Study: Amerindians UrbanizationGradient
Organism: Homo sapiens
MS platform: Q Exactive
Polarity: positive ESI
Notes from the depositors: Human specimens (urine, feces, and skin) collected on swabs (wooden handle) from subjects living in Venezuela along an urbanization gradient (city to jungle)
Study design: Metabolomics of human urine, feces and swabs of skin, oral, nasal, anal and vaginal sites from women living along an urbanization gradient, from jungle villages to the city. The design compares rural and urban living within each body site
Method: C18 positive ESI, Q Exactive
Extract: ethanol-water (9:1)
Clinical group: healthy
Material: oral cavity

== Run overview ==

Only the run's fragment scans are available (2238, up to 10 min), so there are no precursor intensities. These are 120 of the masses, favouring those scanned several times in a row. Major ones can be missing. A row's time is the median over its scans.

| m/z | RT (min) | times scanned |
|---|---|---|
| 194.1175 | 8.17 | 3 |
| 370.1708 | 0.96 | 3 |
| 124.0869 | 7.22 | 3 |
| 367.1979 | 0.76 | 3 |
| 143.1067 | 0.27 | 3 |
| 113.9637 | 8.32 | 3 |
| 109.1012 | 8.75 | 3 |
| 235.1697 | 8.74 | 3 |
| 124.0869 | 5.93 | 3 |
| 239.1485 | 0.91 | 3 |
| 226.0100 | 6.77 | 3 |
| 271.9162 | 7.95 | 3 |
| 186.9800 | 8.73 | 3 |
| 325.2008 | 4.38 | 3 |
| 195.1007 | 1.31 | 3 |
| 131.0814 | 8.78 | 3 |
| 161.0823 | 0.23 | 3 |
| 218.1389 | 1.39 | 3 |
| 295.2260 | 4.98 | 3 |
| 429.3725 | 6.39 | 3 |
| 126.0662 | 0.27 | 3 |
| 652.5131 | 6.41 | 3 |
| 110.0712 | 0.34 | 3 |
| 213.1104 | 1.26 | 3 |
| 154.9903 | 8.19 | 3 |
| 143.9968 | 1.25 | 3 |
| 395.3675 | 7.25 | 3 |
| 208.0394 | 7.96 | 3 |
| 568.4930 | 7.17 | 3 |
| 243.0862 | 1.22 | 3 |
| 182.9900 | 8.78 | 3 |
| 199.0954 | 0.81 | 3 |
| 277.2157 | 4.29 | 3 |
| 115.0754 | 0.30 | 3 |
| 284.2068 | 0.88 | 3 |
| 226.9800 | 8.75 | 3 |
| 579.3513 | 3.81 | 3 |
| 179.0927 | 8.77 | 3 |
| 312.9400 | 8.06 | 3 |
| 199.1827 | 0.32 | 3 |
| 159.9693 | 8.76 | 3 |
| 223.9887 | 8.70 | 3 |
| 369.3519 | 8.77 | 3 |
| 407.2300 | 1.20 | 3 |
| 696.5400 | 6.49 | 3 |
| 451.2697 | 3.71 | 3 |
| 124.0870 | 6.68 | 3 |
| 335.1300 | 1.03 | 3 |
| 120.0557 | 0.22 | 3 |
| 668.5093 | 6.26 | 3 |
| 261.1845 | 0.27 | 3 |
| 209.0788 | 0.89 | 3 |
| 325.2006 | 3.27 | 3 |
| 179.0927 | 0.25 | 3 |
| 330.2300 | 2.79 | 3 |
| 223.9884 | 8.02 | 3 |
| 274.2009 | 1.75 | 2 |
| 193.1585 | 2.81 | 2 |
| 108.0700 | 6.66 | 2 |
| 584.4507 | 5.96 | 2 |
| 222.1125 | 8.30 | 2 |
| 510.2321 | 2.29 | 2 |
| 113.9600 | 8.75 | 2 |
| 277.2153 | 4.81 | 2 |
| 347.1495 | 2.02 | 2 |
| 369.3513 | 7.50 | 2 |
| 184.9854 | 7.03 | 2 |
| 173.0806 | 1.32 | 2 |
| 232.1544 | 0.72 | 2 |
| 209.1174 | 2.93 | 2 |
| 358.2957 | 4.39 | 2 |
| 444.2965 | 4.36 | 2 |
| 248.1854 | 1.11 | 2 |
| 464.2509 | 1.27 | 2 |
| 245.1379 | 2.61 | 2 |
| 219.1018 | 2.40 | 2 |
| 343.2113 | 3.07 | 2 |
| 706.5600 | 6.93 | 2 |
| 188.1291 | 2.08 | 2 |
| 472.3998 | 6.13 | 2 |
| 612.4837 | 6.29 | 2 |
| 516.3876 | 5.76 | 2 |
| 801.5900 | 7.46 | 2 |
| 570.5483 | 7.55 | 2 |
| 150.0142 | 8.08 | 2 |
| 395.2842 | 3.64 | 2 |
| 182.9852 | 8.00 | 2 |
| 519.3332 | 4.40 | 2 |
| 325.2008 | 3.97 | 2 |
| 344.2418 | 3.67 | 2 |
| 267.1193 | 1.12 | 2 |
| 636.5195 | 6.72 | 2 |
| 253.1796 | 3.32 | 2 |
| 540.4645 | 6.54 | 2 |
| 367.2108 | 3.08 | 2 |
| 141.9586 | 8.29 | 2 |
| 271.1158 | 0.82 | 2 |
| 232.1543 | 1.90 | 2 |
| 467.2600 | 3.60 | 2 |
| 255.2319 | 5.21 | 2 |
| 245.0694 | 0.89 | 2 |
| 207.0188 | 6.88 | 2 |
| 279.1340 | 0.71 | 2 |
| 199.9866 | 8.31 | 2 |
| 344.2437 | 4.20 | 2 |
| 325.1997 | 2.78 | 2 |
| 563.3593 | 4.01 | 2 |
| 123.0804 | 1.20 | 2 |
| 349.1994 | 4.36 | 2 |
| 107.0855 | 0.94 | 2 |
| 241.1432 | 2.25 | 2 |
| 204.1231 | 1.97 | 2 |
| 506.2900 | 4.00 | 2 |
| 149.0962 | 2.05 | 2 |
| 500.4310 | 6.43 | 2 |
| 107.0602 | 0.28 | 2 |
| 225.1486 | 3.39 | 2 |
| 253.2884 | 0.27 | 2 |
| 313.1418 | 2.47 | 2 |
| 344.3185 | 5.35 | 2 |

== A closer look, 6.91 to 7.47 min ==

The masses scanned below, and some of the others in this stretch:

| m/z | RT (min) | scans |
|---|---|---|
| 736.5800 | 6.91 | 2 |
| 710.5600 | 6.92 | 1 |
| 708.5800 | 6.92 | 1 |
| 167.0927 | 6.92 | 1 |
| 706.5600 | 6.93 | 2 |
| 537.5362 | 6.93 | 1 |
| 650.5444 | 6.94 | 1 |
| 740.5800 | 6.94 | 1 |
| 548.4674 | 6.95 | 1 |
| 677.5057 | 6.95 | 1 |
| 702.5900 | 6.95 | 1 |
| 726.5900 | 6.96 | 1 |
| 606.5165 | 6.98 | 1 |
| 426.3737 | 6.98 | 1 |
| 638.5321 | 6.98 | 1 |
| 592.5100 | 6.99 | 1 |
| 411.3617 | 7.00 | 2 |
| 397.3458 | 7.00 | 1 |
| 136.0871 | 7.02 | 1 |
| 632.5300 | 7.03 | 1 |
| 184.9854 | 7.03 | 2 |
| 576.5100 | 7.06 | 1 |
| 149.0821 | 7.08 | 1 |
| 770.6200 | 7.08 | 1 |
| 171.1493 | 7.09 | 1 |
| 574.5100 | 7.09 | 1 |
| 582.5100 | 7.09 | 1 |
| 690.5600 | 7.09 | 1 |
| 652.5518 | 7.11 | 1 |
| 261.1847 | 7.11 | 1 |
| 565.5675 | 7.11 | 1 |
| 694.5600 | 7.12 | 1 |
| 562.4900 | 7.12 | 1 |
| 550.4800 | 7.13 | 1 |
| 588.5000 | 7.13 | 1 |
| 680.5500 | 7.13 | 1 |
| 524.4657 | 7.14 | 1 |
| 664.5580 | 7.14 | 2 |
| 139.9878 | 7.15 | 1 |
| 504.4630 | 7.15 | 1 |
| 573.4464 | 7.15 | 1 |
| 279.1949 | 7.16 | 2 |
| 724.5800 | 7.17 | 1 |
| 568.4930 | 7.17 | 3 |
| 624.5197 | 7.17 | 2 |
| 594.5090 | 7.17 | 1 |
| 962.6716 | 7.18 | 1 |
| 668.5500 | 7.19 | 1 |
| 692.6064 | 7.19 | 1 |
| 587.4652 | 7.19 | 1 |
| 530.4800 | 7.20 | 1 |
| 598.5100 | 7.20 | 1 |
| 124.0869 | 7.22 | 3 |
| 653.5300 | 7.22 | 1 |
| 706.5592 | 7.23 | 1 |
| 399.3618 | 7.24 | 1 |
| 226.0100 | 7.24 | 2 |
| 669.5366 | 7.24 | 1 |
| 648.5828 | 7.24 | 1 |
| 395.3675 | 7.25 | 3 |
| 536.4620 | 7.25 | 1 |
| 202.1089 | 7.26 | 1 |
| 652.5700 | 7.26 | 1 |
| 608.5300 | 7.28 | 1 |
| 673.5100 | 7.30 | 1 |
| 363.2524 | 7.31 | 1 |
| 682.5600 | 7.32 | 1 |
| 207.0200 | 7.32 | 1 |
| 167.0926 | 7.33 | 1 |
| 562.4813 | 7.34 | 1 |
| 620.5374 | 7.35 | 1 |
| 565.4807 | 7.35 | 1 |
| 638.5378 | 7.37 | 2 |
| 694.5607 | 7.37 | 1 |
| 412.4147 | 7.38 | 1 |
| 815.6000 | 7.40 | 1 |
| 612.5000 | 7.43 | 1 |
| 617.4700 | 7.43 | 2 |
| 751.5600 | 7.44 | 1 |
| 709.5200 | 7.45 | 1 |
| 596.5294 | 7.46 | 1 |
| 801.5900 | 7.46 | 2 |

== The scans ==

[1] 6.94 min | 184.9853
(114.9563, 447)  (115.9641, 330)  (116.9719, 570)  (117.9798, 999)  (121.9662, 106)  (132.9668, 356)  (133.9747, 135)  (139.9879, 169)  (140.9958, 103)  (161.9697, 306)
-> Reads as inorganic or metal-containing ion. Confidence 0.80.

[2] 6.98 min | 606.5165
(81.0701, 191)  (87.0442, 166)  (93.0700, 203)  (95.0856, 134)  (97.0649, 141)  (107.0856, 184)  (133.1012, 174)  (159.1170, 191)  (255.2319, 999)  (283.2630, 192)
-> By mass alone: 159.1170 C12H15+, 107.0856 C8H11+, 97.0649 C6H9O+, 95.0856 C7H11+, 93.0700 C7H9+, 87.0442 C4H7O2+, 81.0701 C6H9+.

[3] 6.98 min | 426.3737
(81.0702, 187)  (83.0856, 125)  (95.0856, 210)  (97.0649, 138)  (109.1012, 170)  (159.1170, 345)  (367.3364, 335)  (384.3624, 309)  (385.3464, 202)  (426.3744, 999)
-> Best ion formula, uncertain: C29H48NO+. Confidence 0.76.
Possible structures (probability):
- 0.07 CC(=O)NC1CCC2(C)C(=CC=C3C2CCC2(C)C3CCC2C(C)CCCC(C)C)C1 as [M+H]+
- 0.04 CC(=O)NC1CC2C3CCC(C(C)CCCC(C)C)C3(C)CCC2C2(C)CCC(O)CC12O as [M+H-2H2O]+
- 0.89 none of these
Peak assignments:
- m/z 81.0702 C6H9+
- m/z 83.0856 C6H11+
- m/z 95.0856 C7H11+
- m/z 97.0649 C6H9O+
- m/z 109.1012 C8H13+
- m/z 159.1170 C12H15+
- m/z 367.3364 C27H43+ loss of C2H5NO
- m/z 384.3624 C27H46N+ loss of C2H2O
- m/z 385.3464 C27H45O+ loss of C2H3N
- m/z 426.3744 C29H48NO+ (precursor)

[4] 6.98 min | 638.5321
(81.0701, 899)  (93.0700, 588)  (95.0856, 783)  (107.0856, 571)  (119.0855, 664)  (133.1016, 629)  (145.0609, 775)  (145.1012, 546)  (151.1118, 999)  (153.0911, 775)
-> By mass alone: 145.1012 C11H13+, 145.0609 C5H9N2O3+, 119.0855 C9H11+, 107.0856 C8H11+, 95.0856 C7H11+, 93.0700 C7H9+, 81.0701 C6H9+. Ranked ion formulas (unconfirmed): C38H72NO6+ 0.15.

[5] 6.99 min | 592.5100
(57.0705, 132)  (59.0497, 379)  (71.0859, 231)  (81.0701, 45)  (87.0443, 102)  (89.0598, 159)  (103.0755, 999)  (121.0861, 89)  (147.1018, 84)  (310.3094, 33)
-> Ranked ion formulas (unconfirmed): C40H66NO2+ 0.71. Assuming C40H66NO2+: fragment formulas: 103.0755 C5H11O2+, 87.0443 C4H7O2+, 81.0701 C6H9+, 71.0859 C5H11+, 59.0497 C3H7O+, 57.0705 C4H9+.

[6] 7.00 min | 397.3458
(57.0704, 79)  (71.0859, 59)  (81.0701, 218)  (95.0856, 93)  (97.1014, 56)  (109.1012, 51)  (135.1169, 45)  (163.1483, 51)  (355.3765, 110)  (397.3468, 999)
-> C28H45O+; most likely C28H44O as [M+H]+. No structure assigned. Confidence 0.76.
Possible structures for C28H44O [M+H]+ (probability):
- 0.10 campesta-3,5-dien-7-one, CC(C)C(C)CCC(C)C1CCC2C3C(=O)C=C4C=CCCC4(C)C3CCC12C
- 0.90 none of these
Peak assignments:
- m/z 57.0704 C4H9+
- m/z 71.0859 C5H11+
- m/z 81.0701 C6H9+
- m/z 95.0856 C7H11+
- m/z 97.1014 C7H13+
- m/z 109.1012 C8H13+
- m/z 163.1483 C12H19+
- m/z 397.3468 C28H45O+ (precursor)

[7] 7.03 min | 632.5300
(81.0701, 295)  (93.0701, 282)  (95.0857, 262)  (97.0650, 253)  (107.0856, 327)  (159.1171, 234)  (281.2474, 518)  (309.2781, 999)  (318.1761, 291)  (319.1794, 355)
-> By mass alone: 159.1171 C12H15+, 107.0856 C8H11+, 97.0650 C6H9O+, 95.0857 C7H11+, 93.0701 C7H9+, 81.0701 C6H9+.

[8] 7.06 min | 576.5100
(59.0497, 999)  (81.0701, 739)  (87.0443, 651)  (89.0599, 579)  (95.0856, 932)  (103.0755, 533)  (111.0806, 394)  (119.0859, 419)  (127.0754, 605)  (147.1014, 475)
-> By mass alone: 127.0754 C7H11O2+, 119.0859 C9H11+, 111.0806 C7H11O+, 103.0755 C5H11O2+, 95.0856 C7H11+, 89.0599 C4H9O2+, 87.0443 C4H7O2+, 81.0701 C6H9+, 59.0497 C3H7O+. Often a marker: 89.0599 (polyethylene glycol unit); isomers are possible. Ranked ion formulas (unconfirmed): C35H66N3O3+ 0.44.

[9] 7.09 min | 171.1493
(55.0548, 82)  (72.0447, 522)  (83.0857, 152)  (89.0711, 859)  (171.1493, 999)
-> C9H19N2O+; most likely C9H18N2O as [M+H]+. No structure assigned. Confidence 0.90.
Possible structures for C9H18N2O [M+H]+ (probability):
- 0.28 3-Cyclohexyl-1,1-dimethylurea, CN(C)C(=O)NC1CCCCC1
- 0.72 none of these
Peak assignments:
- m/z 55.0548 C4H7+
- m/z 72.0447 C3H6NO+ loss of C6H13N
- m/z 83.0857 C6H11+ loss of C3H8N2O
- m/z 89.0711 C3H9N2O+ loss of C6H10
- m/z 171.1493 C9H19N2O+ (precursor)

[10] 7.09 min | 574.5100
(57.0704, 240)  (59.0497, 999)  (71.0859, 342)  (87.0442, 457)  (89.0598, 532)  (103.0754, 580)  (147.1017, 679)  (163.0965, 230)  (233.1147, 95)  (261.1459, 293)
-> By mass alone: 147.1017 C7H15O3+, 89.0598 C4H9O2+, 87.0442 C4H7O2+, 71.0859 C5H11+, 59.0497 C3H7O+, 57.0704 C4H9+. Often a marker: 89.0598 (polyethylene glycol unit); isomers are possible.

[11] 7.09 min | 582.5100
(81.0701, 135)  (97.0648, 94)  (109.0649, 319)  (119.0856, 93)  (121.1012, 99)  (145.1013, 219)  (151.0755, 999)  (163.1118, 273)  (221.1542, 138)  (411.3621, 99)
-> Best ion formula, uncertain: C35H68NO5+. This ion alone may not settle the call. Confidence 0.53.
Peak assignments:
- m/z 81.0701 C6H9+
- m/z 97.0648 C6H9O+
- m/z 109.0649 C7H9O+
- m/z 119.0856 C9H11+
- m/z 145.1013 C11H13+
- m/z 151.0755 C9H11O2+
- m/z 163.1118 C11H15O+
- m/z 221.1542 C14H21O2+

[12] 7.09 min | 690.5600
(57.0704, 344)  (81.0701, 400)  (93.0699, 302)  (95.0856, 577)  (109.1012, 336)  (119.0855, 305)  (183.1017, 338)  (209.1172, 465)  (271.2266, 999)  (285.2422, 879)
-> By mass alone: 119.0855 C9H11+, 109.1012 C8H13+, 95.0856 C7H11+, 93.0699 C7H9+, 81.0701 C6H9+, 57.0704 C4H9+.

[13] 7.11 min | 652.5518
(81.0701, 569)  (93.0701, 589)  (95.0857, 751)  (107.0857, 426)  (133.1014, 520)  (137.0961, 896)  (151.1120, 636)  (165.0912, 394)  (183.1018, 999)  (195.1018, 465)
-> Best ion formula, uncertain: C37H75NNaO6+. This ion alone may not settle the call. Confidence 0.81.
Peak assignments:
- m/z 81.0701 C6H9+
- m/z 93.0701 C7H9+
- m/z 95.0857 C7H11+
- m/z 107.0857 C8H11+
- m/z 137.0961 C9H13O+
- m/z 151.1120 C10H15O+
- m/z 165.0912 C10H13O2+
- m/z 183.1018 C10H15O3+
- m/z 195.1018 C11H15O3+

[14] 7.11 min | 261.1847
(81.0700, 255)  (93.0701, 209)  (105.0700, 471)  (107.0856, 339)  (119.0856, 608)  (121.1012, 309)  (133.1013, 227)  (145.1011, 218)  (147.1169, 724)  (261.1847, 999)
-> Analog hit: 7-methylidene-10-oxo-4-propan-2-ylundec-5-enoic acid | C=C(C=CC(CCC(=O)O)C(C)C)CCC(C)=O | [M+H-H2O]+ | delta +26.0157 | +C2H2. That gives C17H25O2+. Suggests C2H2 more (two carbons and a double bond). The formula is firmer than the structure.
Peak assignments:
- m/z 81.0700 C6H9+
- m/z 93.0701 C7H9+
- m/z 105.0700 C8H9+
- m/z 107.0856 C8H11+
- m/z 119.0856 C9H11+
- m/z 145.1011 C11H13+
- m/z 261.1847 C17H25O2+ (precursor)

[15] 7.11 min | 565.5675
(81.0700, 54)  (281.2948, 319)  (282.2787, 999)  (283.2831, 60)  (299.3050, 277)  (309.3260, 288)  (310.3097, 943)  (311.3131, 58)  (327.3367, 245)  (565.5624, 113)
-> Likely N-[2-(hexadecanoylamino)ethyl]octadecanamide, CCCCCCCCCCCCCCCCCC(=O)NCCNC(=O)CCCCCCCCCCCCCCC or a close isomer (C36H72N2O2, [M+H]+). Confidence 0.73.
Peak assignments:
- m/z 81.0700 C6H9+
- m/z 281.2948 C18H37N2+
- m/z 282.2787 C18H36NO+
- m/z 299.3050 C18H39N2O+
- m/z 309.3260 C20H41N2+
- m/z 310.3097 C20H40NO+
- m/z 327.3367 C20H43N2O+
- m/z 565.5624 C36H73N2O2+ (precursor)

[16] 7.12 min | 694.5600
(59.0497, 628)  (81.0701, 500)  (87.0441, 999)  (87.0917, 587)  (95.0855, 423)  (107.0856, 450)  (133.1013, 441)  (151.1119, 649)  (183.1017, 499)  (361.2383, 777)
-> Ranked ion formulas (unconfirmed): C41H76NO7+ 0.76. If right, neutral C41H75NO7, [M+H]+. Assuming C41H76NO7+: assigned ions: 361.2383 C22H33O4+, 183.1017 C10H15O3+, 151.1119 C10H15O+, 107.0856 C8H11+, 95.0855 C7H11+, 87.0441 C4H7O2+, 81.0701 C6H9+, 59.0497 C3H7O+.

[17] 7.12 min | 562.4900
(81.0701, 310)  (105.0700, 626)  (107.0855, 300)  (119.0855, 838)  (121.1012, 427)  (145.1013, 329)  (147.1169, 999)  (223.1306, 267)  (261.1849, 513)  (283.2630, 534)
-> By mass alone: 145.1013 C11H13+, 119.0855 C9H11+, 107.0855 C8H11+, 105.0700 C8H9+, 81.0701 C6H9+.

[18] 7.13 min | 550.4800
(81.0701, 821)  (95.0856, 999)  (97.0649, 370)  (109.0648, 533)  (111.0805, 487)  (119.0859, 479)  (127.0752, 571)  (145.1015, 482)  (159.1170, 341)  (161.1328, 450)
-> By mass alone: 161.1328 C12H17+, 159.1170 C12H15+, 145.1015 C11H13+, 119.0859 C9H11+, 97.0649 C6H9O+, 95.0856 C7H11+, 81.0701 C6H9+. Ranked ion formulas (unconfirmed): C34H64NO4+ 0.49.

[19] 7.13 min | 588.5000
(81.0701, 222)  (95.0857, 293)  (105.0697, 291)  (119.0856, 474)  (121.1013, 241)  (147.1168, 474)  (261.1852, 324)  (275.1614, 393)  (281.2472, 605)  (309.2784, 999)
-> Ranked ion formulas (unconfirmed): C37H66NO4+ 0.59. If right, neutral C37H62O4, [M+NH4]+. Assuming C37H66NO4+: fragment formulas: 309.2784 C20H37O2+, 281.2472 C18H33O2+, 261.1852 C17H25O2+, 119.0856 C9H11+, 105.0697 C8H9+, 95.0857 C7H11+, 81.0701 C6H9+.

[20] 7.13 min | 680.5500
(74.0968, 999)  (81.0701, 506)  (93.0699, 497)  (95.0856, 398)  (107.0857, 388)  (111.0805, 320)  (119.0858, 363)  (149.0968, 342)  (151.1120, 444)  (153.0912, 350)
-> By mass alone: 151.1120 C10H15O+, 149.0968 C10H13O+, 119.0858 C9H11+, 107.0857 C8H11+, 95.0856 C7H11+, 93.0699 C7H9+, 81.0701 C6H9+, 74.0968 C4H12N+. Ranked ion formulas (unconfirmed): C37H78NO7S+ 0.08.

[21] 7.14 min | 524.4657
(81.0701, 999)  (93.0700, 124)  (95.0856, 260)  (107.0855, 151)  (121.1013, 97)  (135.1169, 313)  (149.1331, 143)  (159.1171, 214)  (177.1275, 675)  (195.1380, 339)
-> Ranked ion formulas (unconfirmed): C32H62NO4+ 0.67. Assuming C32H62NO4+: assigned ions: 195.1380 C12H19O2+, 177.1275 C12H17O+, 159.1171 C12H15+, 149.1331 C11H17+, 107.0855 C8H11+, 95.0856 C7H11+, 93.0700 C7H9+, 81.0701 C6H9+.

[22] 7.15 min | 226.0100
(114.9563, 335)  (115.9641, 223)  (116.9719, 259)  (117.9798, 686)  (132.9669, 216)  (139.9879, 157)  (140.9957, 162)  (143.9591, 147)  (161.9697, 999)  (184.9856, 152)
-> Reads as inorganic or metal-containing ion. Confidence 0.80.

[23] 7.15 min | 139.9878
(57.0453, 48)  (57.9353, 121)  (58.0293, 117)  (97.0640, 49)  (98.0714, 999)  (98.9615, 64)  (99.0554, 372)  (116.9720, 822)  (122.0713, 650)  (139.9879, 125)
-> Reads as inorganic or metal-containing ion. This scan alone may not settle the call. Confidence 0.78.

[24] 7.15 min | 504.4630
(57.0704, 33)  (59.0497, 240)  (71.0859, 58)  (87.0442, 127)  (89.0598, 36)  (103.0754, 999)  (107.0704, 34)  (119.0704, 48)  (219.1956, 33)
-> Ranked ion formulas (unconfirmed): C29H62NO5+ 0.87. Assuming C29H62NO5+: fragments: 119.0704 C5H11O3+, 103.0754 C5H11O2+, 87.0442 C4H7O2+, 71.0859 C5H11+, 59.0497 C3H7O+.

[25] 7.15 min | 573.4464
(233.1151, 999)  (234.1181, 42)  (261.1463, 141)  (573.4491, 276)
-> Best ion formula, uncertain: C34H62NaO5+. This ion alone may not settle the call. Confidence 0.51.
Peak assignments:
- m/z 233.1151 C12H18NaO3+
- m/z 261.1463 C14H22NaO3+
- m/z 573.4491 C34H62NaO5+ (precursor)

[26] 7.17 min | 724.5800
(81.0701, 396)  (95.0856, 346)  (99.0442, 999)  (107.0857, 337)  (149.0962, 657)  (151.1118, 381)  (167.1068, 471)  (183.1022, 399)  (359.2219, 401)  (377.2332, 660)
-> By mass alone: 149.0962 C10H13O+, 107.0857 C8H11+, 99.0442 C5H7O2+, 95.0856 C7H11+, 81.0701 C6H9+.

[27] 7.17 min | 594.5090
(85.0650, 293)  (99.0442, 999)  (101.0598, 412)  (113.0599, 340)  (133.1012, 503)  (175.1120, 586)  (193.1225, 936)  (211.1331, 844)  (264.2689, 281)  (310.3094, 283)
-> Best ion formula, uncertain: C36H68NO5+. This scan alone may not settle the call. Confidence 0.76.
Peak assignments:
- m/z 85.0650 C5H9O+
- m/z 99.0442 C5H7O2+
- m/z 101.0598 C5H9O2+
- m/z 113.0599 C6H9O2+
- m/z 175.1120 C12H15O+
- m/z 193.1225 C12H17O2+
- m/z 211.1331 C12H19O3+
- m/z 264.2689 C18H34N+
- m/z 310.3094 C20H40NO+

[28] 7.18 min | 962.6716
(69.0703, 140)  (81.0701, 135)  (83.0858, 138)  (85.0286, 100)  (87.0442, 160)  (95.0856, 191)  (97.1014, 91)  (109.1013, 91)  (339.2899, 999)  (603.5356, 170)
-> Lipid: DGDG 18:1_18:1 (C51H92O15, [M+NH4]+).
Peak assignments:
- m/z 69.0703 C5H9+
- m/z 81.0701 C6H9+
- m/z 83.0858 C6H11+
- m/z 85.0286 C4H5O2+
- m/z 87.0442 C4H7O2+
- m/z 95.0856 C7H11+
- m/z 97.1014 C7H13+
- m/z 109.1013 C8H13+
- m/z 339.2899 C21H39O3+
- m/z 603.5356 C39H71O4+

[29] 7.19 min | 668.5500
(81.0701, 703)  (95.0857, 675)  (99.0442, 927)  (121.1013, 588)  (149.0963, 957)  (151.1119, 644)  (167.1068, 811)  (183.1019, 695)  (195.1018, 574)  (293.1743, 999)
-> By mass alone: 151.1119 C10H15O+, 149.0963 C10H13O+, 99.0442 C5H7O2+, 95.0857 C7H11+, 81.0701 C6H9+.

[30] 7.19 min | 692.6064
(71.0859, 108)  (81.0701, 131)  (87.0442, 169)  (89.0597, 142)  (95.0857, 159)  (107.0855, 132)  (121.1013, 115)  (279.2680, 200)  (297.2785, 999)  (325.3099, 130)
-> By mass alone: 107.0855 C8H11+, 95.0857 C7H11+, 89.0597 C4H9O2+, 87.0442 C4H7O2+, 81.0701 C6H9+, 71.0859 C5H11+. Ranked ion formulas (unconfirmed): C39H82NO8+ 0.29.

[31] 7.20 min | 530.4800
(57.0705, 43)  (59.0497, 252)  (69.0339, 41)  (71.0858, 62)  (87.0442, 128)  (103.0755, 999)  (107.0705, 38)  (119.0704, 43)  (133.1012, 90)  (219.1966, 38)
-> Ranked ion formulas (unconfirmed): C31H64NO5+ 0.55. If right, neutral C31H60O5, [M+NH4]+. Assuming C31H64NO5+: assigned ions: 119.0704 C5H11O3+, 103.0755 C5H11O2+, 87.0442 C4H7O2+, 71.0858 C5H11+, 69.0339 C4H5O+, 59.0497 C3H7O+, 57.0705 C4H9+.

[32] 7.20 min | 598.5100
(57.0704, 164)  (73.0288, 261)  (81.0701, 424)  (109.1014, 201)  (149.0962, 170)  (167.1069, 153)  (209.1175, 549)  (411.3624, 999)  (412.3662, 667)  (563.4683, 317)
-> By mass alone: 149.0962 C10H13O+, 109.1014 C8H13+, 81.0701 C6H9+, 73.0288 C3H5O2+, 57.0704 C4H9+.

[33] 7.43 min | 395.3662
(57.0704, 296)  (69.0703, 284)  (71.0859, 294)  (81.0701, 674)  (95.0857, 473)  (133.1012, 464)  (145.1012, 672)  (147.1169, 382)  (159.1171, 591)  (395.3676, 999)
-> C29H47+; most likely C29H50O2 as [M+H-2H2O]+. No structure assigned. Confidence 0.86.
Peak assignments:
- m/z 57.0704 C4H9+
- m/z 69.0703 C5H9+
- m/z 71.0859 C5H11+
- m/z 81.0701 C6H9+
- m/z 95.0857 C7H11+
- m/z 145.1012 C11H13+
- m/z 159.1171 C12H15+
- m/z 395.3676 C29H47+ (precursor)

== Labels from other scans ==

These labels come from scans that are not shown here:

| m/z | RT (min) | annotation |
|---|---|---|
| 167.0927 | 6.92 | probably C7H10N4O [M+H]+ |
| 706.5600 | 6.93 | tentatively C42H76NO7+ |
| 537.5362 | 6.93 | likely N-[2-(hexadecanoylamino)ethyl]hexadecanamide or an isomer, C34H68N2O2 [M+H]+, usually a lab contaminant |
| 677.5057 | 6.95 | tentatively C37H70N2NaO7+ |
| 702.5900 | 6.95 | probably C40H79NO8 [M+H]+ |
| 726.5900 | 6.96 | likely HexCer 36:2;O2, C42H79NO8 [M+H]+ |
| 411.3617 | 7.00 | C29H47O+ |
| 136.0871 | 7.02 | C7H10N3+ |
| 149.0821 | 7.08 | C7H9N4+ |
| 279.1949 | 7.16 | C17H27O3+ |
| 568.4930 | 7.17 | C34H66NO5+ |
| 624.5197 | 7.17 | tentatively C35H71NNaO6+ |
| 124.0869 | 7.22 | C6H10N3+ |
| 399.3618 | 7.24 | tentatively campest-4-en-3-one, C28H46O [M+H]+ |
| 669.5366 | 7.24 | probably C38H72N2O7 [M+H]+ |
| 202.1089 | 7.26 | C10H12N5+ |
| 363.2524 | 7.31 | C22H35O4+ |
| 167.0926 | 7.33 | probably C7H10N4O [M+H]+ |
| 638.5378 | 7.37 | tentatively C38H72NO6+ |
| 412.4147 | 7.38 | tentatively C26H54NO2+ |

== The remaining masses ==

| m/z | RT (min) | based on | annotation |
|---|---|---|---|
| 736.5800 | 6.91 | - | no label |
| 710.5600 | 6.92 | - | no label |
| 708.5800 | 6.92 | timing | probably [M+H-H2O]+ of the molecule that gives 726.5900 (likely HexCer 36:2;O2) |
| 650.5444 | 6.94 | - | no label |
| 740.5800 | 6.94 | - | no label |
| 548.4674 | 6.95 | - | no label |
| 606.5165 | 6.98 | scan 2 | no label |
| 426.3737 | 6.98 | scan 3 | tentatively C29H48NO+ |
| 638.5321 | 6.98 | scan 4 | no label |
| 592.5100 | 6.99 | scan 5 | no label |
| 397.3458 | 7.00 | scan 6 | probably C28H44O [M+H]+ |
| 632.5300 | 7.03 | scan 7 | no label |
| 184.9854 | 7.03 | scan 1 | probably an inorganic or metal-containing ion |
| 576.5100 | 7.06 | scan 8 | no label |
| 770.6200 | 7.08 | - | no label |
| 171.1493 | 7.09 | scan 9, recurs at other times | probably C9H18N2O [M+H]+ (perhaps background, or a peak's tail) |
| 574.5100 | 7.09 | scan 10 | no label |
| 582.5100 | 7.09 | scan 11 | tentatively C35H68NO5+ |
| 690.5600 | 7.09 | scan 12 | no label |
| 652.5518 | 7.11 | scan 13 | tentatively C37H75NNaO6+ |
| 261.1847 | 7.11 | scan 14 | C17H25O2+ |
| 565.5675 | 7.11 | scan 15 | likely N-[2-(hexadecanoylamino)ethyl]octadecanamide or an isomer, C36H72N2O2 [M+H]+, usually a lab contaminant |
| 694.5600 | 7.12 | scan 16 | no label |
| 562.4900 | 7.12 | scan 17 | no label |
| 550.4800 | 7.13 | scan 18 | no label |
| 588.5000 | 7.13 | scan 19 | no label |
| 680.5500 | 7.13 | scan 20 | no label |
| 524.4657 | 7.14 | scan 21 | no label |
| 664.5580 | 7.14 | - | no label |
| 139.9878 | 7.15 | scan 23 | probably an inorganic or metal-containing ion |
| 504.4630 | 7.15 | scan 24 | no label |
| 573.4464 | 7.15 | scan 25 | tentatively C34H62NaO5+ |
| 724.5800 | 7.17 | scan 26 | no label |
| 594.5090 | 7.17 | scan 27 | tentatively C36H68NO5+ |
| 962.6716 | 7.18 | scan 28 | DGDG 18:1_18:1, C51H92O15 [M+NH4]+ |
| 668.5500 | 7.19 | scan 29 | no label |
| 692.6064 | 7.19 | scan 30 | no label |
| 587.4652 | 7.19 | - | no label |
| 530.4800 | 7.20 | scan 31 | no label |
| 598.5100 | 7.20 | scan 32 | no label |
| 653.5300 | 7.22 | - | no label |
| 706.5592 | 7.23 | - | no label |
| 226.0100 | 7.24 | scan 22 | probably an inorganic or metal-containing ion |
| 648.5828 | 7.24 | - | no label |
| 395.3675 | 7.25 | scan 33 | probably C29H50O2 [M+H-2H2O]+ |
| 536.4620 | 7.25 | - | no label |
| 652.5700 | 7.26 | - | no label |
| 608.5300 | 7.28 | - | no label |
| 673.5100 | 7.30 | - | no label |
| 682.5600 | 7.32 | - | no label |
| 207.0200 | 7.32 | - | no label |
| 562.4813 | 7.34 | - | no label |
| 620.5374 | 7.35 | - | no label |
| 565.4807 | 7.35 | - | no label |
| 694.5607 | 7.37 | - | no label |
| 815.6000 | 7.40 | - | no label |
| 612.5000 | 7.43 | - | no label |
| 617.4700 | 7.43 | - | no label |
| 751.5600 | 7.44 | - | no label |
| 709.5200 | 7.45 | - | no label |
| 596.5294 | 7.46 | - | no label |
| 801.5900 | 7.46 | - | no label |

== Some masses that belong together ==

- At 6.96 min, 2 masses probably come from one molecule, likely HexCer 36:2;O2 (C42H79NO8): 726.5900 [M+H]+ and 708.5800 [M+H-H2O]+.